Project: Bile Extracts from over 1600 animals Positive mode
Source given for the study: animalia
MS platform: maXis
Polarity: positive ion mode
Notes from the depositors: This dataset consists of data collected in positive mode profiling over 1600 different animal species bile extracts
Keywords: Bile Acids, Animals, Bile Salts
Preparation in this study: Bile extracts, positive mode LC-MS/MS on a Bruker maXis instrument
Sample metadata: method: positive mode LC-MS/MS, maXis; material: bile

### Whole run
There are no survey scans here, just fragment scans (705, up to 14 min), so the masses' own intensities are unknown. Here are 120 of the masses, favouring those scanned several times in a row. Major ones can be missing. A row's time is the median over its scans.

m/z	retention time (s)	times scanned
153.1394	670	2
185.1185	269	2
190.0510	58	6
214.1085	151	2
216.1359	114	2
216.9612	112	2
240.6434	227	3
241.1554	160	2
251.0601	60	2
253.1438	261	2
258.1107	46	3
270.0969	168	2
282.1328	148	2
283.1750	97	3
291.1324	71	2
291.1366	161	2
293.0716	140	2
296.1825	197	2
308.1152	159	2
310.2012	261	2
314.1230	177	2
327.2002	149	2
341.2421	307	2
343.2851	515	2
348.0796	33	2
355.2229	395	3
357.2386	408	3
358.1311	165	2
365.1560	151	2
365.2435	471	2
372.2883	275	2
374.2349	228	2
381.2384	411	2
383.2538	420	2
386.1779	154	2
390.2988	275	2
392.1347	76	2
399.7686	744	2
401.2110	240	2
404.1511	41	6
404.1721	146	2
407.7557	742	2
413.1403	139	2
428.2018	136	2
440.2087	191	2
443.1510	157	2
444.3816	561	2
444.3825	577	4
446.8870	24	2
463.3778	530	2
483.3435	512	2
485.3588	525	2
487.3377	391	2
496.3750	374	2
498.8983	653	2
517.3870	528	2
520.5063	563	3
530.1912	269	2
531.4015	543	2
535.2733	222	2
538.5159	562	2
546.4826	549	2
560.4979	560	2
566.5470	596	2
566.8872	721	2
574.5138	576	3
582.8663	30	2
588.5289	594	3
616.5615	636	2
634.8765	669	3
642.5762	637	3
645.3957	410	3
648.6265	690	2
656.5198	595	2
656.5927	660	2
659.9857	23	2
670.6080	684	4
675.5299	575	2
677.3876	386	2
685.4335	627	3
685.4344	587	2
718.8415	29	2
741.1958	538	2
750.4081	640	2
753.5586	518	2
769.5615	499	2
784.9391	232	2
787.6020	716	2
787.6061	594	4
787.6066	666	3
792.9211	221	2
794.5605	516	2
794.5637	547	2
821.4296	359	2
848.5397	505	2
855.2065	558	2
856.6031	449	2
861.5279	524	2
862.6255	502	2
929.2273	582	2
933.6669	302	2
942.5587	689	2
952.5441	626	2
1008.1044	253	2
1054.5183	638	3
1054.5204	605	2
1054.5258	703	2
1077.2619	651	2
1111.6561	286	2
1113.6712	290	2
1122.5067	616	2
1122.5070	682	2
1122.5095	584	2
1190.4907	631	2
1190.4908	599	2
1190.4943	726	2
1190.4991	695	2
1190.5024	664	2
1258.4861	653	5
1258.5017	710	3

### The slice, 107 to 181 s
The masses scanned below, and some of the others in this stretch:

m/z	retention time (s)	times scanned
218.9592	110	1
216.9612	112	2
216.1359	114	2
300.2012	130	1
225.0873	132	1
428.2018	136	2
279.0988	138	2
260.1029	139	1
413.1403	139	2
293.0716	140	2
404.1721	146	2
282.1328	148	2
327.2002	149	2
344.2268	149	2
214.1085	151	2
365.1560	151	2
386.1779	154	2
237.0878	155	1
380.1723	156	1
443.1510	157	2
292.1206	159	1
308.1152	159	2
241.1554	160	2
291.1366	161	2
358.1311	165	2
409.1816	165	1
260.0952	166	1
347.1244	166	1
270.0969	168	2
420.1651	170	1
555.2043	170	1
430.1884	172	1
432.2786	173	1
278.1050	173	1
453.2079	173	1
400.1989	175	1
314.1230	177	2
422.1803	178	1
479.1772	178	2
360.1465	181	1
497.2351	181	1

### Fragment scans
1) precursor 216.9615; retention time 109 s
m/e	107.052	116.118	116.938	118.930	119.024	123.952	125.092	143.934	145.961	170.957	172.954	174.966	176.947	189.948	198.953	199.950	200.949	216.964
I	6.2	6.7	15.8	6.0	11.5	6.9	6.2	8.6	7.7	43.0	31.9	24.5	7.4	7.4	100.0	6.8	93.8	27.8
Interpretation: Ion C6H6BrN2O2+, likely [M+H]+ of C6H5BrN2O2; structure open.

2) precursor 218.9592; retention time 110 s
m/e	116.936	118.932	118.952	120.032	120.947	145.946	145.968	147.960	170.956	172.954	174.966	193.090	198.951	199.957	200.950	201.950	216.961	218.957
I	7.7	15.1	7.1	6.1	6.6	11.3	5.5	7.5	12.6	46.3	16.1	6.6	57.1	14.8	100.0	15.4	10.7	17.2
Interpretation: Reads as inorganic or metal-containing ion. (p = 0.80)

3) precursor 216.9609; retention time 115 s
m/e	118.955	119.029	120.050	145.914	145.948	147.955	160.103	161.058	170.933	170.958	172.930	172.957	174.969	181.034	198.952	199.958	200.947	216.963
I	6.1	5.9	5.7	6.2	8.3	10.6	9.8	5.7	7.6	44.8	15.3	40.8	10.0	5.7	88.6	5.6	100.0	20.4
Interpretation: Ion C6H6BrN2O2+, likely [M+H]+ of C6H5BrN2O2; structure open. Some main peaks are unassigned, so the spectrum may be mixed.

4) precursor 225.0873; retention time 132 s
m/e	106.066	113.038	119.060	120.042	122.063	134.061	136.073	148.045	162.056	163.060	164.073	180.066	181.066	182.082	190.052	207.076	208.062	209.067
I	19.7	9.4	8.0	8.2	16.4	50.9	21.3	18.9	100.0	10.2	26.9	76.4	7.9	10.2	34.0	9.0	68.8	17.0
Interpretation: Ion C10H13N2O4+, likely [M+H]+ of C10H12N2O4; structure open. (p = 0.89).
Annotated peaks:
- m/z 208.062 C10H10NO4+ loss of NH3
- m/z 207.076 C10H11N2O3+ loss of H2O
- m/z 190.052 C10H8NO3+ loss of H2O + NH3
- m/z 182.082 C9H12NO3+ loss of HNCO
- m/z 180.066 C9H10NO3+ loss of CH3NO
- m/z 162.056 C9H8NO2+ loss of CH5NO2
- m/z 134.061 C8H8NO+ loss of C2H5NO3
- m/z 119.060 C7H7N2+
- m/z 113.038 C9H5+
- m/z 106.066 C7H8N+

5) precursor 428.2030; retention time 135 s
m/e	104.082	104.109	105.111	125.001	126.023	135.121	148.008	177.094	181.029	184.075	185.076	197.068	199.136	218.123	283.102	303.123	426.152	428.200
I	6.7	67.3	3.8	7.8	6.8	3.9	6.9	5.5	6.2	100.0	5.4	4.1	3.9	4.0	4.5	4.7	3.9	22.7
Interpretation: A weak lead: LPC 9:1;O2, C17H34NO9P, [M+H]+. (p = 0.56).
Annotated peaks:
- m/z 303.123 C10H24O8P+
- m/z 125.001 C2H6O4P+
- m/z 104.109 C5H14NO+

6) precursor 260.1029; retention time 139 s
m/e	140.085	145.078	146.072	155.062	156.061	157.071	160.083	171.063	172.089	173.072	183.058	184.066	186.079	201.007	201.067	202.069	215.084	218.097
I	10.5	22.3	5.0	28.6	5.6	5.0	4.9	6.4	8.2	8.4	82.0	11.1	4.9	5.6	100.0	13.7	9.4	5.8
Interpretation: Ion C13H14N3O3+, likely [M+H]+ of C13H13N3O3; structure open. (p = 0.94).
Annotated peaks:
- m/z 215.084 C12H11N2O2+ loss of CH3NO
- m/z 201.067 C11H9N2O2+ loss of C2H5NO
- m/z 183.058 C11H7N2O+ loss of C2H7NO2
- m/z 173.072 C10H9N2O+ loss of C3H5NO2
- m/z 172.089 C10H10N3+ loss of C3H4O3
- m/z 155.062 C10H7N2+
- m/z 146.072 C8H8N3+
Ranked candidates for C13H13N3O3 [M+H]+:
- 2-acetamido-3-quinoxalin-2-ylpropanoic acid, CC(=O)NC(Cc1cnc2ccccc2n1)C(=O)O (9%)
- CC(=O)NC(Cc1ncnc2ccccc12)C(=O)O (in silico) (4%)
- other (87%)

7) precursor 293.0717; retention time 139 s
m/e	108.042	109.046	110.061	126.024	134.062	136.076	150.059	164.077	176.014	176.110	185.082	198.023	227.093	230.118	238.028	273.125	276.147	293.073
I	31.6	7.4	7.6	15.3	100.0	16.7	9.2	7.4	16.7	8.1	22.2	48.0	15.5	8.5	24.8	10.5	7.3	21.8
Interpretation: [M+H]+ of C12H12N4O3S; best candidate, uncertain: N4-Acetylsulfadiazine, CC(=O)Nc1ccc(S(=O)(=O)Nc2ncccn2)cc1. (p = 0.58).
Annotated peaks:
- m/z 293.073 precursor
- m/z 238.028 C9H8N3O3S+ loss of C3H5N
- m/z 227.093 C12H11N4O+ loss of H2O2S
- m/z 198.023 C8H8NO3S+ loss of C4H5N3
- m/z 185.082 C10H9N4+
- m/z 176.014 C4H6N3O3S+
- m/z 136.076 C8H10NO+
- m/z 134.062 C8H8NO+
- m/z 110.061 C6H8NO+
Ranked candidates for C12H12N4O3S [M+H]+:
- N4-Acetylsulfadiazine, CC(=O)Nc1ccc(S(=O)(=O)Nc2ncccn2)cc1 (58%)
- other (42%)

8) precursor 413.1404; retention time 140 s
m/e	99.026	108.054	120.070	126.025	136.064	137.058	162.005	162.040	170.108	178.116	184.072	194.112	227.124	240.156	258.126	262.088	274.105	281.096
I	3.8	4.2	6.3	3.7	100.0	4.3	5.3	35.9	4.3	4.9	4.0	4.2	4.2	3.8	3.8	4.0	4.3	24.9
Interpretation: Likely N6-Threonylcarbamoyladenosine, CC(O)C(NC(=O)Nc1ncnc2c1ncn2C1OC(CO)C(O)C1O)C(=O)O (C15H20N6O8, [M+H]+). (p = 0.78).
Annotated peaks:
- m/z 281.096 C9H17N2O8+
- m/z 274.105 C10H16N3O6+
- m/z 162.040 C5H8NO5+
Ranked candidates for C15H20N6O8 [M+H]+:
- N6-Threonylcarbamoyladenosine, CC(O)C(NC(=O)Nc1ncnc2c1ncn2C1OC(CO)C(O)C1O)C(=O)O (78%)
- other (22%)

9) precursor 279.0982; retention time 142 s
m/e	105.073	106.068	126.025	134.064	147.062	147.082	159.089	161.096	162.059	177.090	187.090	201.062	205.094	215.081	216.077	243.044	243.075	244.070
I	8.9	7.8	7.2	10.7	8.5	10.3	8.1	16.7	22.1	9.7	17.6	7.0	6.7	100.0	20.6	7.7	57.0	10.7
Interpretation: Best ion formula, uncertain: C13H15N2O5+. A better scan would help confirm this. (p = 0.76).
Annotated peaks:
- m/z 243.075 C13H11N2O3+ loss of 2 H2O
- m/z 215.081 C12H11N2O2+ loss of CH2O2 + H2O
- m/z 161.096 C11H13O+
- m/z 147.082 C10H11O+

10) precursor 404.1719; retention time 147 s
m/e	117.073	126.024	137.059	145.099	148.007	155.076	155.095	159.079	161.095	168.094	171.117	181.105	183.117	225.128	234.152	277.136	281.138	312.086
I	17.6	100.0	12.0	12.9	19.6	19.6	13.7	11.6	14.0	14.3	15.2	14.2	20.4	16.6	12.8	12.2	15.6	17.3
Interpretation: No confident match or formula.

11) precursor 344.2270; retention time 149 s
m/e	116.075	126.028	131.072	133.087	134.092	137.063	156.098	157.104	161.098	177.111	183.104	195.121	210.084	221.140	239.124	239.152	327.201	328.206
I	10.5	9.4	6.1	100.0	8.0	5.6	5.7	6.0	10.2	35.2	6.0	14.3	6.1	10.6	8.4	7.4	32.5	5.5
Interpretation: [M+NH4]+ of C14H30O8; best candidate, uncertain: heptaethylene glycol, OCCOCCOCCOCCOCCOCCOCCO. (p = 0.58).
Annotated peaks:
- m/z 327.201 C14H31O8+ loss of NH3
- m/z 183.104 C10H15O3+
- m/z 161.098 C11H13O+
- m/z 133.087 C6H13O3+
- m/z 131.072 C6H11O3+
Ranked candidates for C14H30O8 [M+NH4]+:
- heptaethylene glycol, OCCOCCOCCOCCOCCOCCOCCO (58%)
- other (42%)

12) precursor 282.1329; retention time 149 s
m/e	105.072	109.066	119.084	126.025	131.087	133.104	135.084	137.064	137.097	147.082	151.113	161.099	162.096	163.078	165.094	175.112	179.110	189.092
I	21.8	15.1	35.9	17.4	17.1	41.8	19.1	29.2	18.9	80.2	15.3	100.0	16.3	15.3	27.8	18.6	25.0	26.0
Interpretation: No annotation.

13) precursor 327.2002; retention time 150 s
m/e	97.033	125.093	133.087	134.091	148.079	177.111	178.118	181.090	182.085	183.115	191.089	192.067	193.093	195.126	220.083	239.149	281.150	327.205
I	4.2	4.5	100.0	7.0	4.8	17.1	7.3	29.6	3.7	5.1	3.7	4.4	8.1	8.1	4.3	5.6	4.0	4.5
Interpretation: Appears at about the same time as scan 11, and the two masses fit one molecule, C14H30O8, as [M+NH4]+ there and [M+H]+ here. [M+H]+ of C14H30O8; best candidate, uncertain: heptaethylene glycol, OCCOCCOCCOCCOCCOCCOCCO. (p = 0.58).
Annotated peaks:
- m/z 327.205 precursor
- m/z 239.149 C10H23O6+ loss of C4H8O2
- m/z 177.111 C8H17O4+
- m/z 133.087 C6H13O3+
Ranked candidates for C14H30O8 [M+H]+:
- heptaethylene glycol, OCCOCCOCCOCCOCCOCCOCCO (58%)
- other (42%)

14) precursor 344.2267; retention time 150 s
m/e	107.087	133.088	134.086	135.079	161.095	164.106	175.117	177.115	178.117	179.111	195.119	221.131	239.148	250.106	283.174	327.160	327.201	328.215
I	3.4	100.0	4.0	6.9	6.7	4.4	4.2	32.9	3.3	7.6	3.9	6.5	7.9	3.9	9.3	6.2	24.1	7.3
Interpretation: The ion is C14H34NO8+. (p = 1.00).
Annotated peaks:
- m/z 327.201 C14H31O8+ loss of NH3
- m/z 283.174 C12H27O7+ loss of C2H7NO
- m/z 239.148 C10H23O6+
- m/z 161.095 C11H13O+
- m/z 135.079 C9H11O+

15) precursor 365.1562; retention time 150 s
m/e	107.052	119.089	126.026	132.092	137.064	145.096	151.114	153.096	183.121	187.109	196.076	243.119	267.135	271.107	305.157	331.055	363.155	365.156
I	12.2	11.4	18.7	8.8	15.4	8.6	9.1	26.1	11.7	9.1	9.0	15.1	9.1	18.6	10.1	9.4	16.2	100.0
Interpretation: Elutes with scan 11, and together they fit one molecule, C14H30O8, as [M+NH4]+ there and [M+K]+ here. That would make the ion C14H30KO8+.

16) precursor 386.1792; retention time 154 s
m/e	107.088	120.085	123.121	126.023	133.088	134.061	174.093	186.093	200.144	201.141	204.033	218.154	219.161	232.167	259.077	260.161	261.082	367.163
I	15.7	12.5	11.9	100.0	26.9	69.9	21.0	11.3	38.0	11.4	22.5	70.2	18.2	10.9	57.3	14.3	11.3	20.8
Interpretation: Unknown.

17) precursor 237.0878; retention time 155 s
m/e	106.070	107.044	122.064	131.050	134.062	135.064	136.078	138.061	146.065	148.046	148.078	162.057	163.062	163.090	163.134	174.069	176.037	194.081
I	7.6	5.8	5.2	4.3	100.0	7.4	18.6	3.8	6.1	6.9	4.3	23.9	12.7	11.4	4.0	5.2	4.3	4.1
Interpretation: Best ion formula, uncertain: C11H13N2O4+. A better scan would help confirm this. Some main peaks are unassigned, so the spectrum may be mixed.

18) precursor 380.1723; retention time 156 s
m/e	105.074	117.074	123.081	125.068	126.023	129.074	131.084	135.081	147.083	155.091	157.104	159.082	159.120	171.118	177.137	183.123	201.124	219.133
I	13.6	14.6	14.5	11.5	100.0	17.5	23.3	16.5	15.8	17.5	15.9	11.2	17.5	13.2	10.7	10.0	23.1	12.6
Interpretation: Not annotated.

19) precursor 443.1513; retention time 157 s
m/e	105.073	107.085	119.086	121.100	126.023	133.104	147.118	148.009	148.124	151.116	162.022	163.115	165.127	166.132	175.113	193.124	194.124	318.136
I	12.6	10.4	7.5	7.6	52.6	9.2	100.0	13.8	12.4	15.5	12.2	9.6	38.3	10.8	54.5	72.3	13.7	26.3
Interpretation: Low-mass fragments fit 147.118 C11H15+, 119.086 C9H11+.

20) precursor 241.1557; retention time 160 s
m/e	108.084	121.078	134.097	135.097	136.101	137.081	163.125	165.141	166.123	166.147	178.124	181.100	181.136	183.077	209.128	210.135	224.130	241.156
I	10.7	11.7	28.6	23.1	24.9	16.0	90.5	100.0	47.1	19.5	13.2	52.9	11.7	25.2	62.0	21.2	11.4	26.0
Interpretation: Best ion formula, uncertain: C12H21N2O3+. A better scan would help confirm this. (p = 0.57).
Annotated peaks:
- m/z 241.156 precursor
- m/z 224.130 C12H18NO3+ loss of NH3
- m/z 209.128 C11H17N2O2+ loss of CH4O
- m/z 183.077 C8H11N2O3+ loss of C4H10
- m/z 181.136 C10H17N2O+ loss of C2H4O2
- m/z 178.124 C11H16NO+ loss of CH5NO2
- m/z 166.123 C10H16NO+ loss of C2H5NO2
- m/z 165.141 C10H17N2+ loss of C2H4O3
- m/z 163.125 C10H15N2+ loss of C2H6O3
- m/z 134.097 C9H12N+
- m/z 121.078 C7H9N2+

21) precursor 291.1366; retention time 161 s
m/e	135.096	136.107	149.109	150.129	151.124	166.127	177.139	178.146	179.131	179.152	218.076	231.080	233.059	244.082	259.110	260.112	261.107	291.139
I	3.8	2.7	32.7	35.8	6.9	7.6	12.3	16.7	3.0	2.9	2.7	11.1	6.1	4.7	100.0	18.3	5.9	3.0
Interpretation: Mass differences fit CH4O to 259.110. Low-mass fragments fit 151.124 C9H15N2+, 150.129 C10H16N+. Formula candidates: C12H23N2O4S+ 0.17.

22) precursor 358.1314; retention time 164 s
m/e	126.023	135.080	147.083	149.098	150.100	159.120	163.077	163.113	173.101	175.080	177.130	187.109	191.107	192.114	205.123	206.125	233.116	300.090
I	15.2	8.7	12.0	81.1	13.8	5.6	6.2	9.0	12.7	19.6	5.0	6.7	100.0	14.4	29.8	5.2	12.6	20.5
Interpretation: No confident match or formula.

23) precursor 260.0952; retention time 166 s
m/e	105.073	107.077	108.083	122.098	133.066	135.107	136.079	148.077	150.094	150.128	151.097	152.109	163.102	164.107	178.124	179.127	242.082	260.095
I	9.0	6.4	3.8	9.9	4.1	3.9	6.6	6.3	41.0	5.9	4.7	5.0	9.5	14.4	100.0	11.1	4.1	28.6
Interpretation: Low-mass fragments fit 150.128 C10H16N+, 122.098 C8H12N+.

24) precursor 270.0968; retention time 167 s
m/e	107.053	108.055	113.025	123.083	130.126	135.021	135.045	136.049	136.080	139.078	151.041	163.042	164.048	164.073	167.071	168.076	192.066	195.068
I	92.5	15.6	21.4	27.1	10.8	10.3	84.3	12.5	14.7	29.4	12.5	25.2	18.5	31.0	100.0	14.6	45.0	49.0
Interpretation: Ion C12H16NO6+, likely [M+H]+ of C12H15NO6; structure open. (p = 0.74).
Annotated peaks:
- m/z 195.068 C10H11O4+ loss of C2H5NO2
- m/z 192.066 C10H10NO3+ loss of C2H6O3
- m/z 167.071 C9H11O3+
- m/z 151.041 C8H7O3+
- m/z 135.045 C8H7O2+
- m/z 113.025 C5H5O3+

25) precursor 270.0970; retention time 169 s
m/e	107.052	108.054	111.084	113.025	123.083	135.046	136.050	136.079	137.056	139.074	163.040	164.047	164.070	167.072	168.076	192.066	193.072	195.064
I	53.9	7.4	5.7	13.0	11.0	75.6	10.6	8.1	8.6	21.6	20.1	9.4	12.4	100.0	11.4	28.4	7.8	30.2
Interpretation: Ion C12H16NO6+, likely [M+H]+ of C12H15NO6; structure open. (p = 0.75).
Annotated peaks:
- m/z 195.064 C10H11O4+ loss of C2H5NO2
- m/z 192.066 C10H10NO3+ loss of C2H6O3
- m/z 167.072 C9H11O3+
- m/z 164.070 C9H10NO2+
- m/z 163.040 C9H7O3+
- m/z 135.046 C8H7O2+
- m/z 113.025 C5H5O3+

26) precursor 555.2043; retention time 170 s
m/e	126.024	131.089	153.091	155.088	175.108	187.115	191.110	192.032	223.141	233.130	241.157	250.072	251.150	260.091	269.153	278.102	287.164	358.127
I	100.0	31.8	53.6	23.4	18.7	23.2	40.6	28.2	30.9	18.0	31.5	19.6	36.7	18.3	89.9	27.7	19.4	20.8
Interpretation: Unassigned.

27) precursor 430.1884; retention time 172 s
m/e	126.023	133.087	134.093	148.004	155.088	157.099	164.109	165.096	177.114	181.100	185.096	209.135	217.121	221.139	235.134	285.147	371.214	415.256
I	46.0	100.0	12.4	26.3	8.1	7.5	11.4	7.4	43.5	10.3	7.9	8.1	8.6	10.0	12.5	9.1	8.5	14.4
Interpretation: No annotation.

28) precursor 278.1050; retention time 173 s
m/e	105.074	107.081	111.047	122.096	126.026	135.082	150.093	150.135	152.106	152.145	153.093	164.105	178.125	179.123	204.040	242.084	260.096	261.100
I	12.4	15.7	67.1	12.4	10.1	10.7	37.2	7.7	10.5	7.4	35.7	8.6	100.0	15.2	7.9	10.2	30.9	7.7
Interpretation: Mass differences fit H2O to 260.096, 2 H2O to 242.084. Low-mass fragments fit 152.145 C10H18N+.

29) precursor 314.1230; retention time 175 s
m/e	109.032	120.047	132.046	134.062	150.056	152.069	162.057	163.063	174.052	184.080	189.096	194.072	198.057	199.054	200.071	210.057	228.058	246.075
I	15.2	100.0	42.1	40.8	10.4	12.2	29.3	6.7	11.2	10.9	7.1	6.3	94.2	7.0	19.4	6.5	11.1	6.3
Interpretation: Ion C14H20NO7+, likely [M+H]+ of C14H19NO7; structure open. (p = 0.94).
Annotated peaks:
- m/z 210.057 C13H8NO2+
- m/z 200.071 C12H10NO2+
- m/z 198.057 C12H8NO2+
- m/z 162.057 C9H8NO2+
- m/z 150.056 C8H8NO2+
- m/z 134.062 C8H8NO+
- m/z 132.046 C8H6NO+
Ranked candidates for C14H19NO7 [M+H]+:
- COC(=O)c1ccccc1NC1OC(CO)C(O)C(O)C1O (in silico) (13%)
- Anthranoside B, COC1(CNc2ccccc2C(=O)O)OC(CO)C(O)C1O (7%)
- other (80%)

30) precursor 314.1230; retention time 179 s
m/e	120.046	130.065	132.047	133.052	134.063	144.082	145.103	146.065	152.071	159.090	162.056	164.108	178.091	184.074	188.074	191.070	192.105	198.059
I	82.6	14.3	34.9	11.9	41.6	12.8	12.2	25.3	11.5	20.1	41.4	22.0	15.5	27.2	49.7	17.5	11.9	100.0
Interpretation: The ion is C14H20NO7+. A better scan would help confirm this.

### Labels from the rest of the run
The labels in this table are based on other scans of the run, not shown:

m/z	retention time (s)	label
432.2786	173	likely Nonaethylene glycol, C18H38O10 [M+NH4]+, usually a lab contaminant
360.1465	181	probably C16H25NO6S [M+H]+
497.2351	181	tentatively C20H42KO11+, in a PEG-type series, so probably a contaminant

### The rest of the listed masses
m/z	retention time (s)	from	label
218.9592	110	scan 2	probably an inorganic or metal-containing ion
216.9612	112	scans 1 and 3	probably C6H5BrN2O2 [M+H]+
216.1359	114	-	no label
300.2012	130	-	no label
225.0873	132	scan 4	probably C10H12N2O4 [M+H]+
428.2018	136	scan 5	tentatively LPC 9:1;O2, C17H34NO9P [M+H]+
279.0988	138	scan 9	tentatively C13H15N2O5+
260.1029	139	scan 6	probably C13H13N3O3 [M+H]+
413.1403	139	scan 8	likely N6-Threonylcarbamoyladenosine, C15H20N6O8 [M+H]+
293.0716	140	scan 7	tentatively N4-Acetylsulfadiazine, C12H12N4O3S [M+H]+
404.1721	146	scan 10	no label
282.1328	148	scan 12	no label
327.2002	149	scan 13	tentatively heptaethylene glycol, C14H30O8 [M+H]+, usually a lab contaminant
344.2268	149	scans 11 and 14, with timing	probably [M+NH4]+ of the molecule that gives 327.2002 (tentatively heptaethylene glycol), usually a lab contaminant
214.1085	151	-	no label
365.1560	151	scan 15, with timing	probably [M+K]+ of the molecule that gives 327.2002 (tentatively heptaethylene glycol), usually a lab contaminant
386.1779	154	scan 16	no label
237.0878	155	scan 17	tentatively C11H13N2O4+ (the spectrum may be mixed)
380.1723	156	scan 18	no label
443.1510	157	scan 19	no label
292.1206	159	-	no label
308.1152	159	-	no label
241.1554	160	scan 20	tentatively C12H21N2O3+
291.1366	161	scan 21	no label
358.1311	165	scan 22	no label
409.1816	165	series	likely an ethoxylated polymer, in a series 44.026 Da apart in neutral mass
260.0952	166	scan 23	no label
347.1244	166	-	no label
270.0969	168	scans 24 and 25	probably C12H15NO6 [M+H]+
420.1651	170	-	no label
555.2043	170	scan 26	no label
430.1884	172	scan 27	no label
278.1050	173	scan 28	no label
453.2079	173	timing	probably [M+K]+ of the molecule that gives 432.2786 (likely Nonaethylene glycol), usually a lab contaminant
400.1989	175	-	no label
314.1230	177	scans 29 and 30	probably C14H19NO7 [M+H]+
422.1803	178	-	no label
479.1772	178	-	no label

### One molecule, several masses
- At 149 s, 3 masses probably come from one molecule, tentatively heptaethylene glycol (C14H30O8), usually a lab contaminant: 327.2002 [M+H]+, 344.2268 [M+NH4]+ and 365.1560 [M+K]+.
- At 173 s, 2 masses probably come from one molecule, likely Nonaethylene glycol (C18H38O10), usually a lab contaminant: 432.2786 [M+NH4]+ and 453.2079 [M+K]+.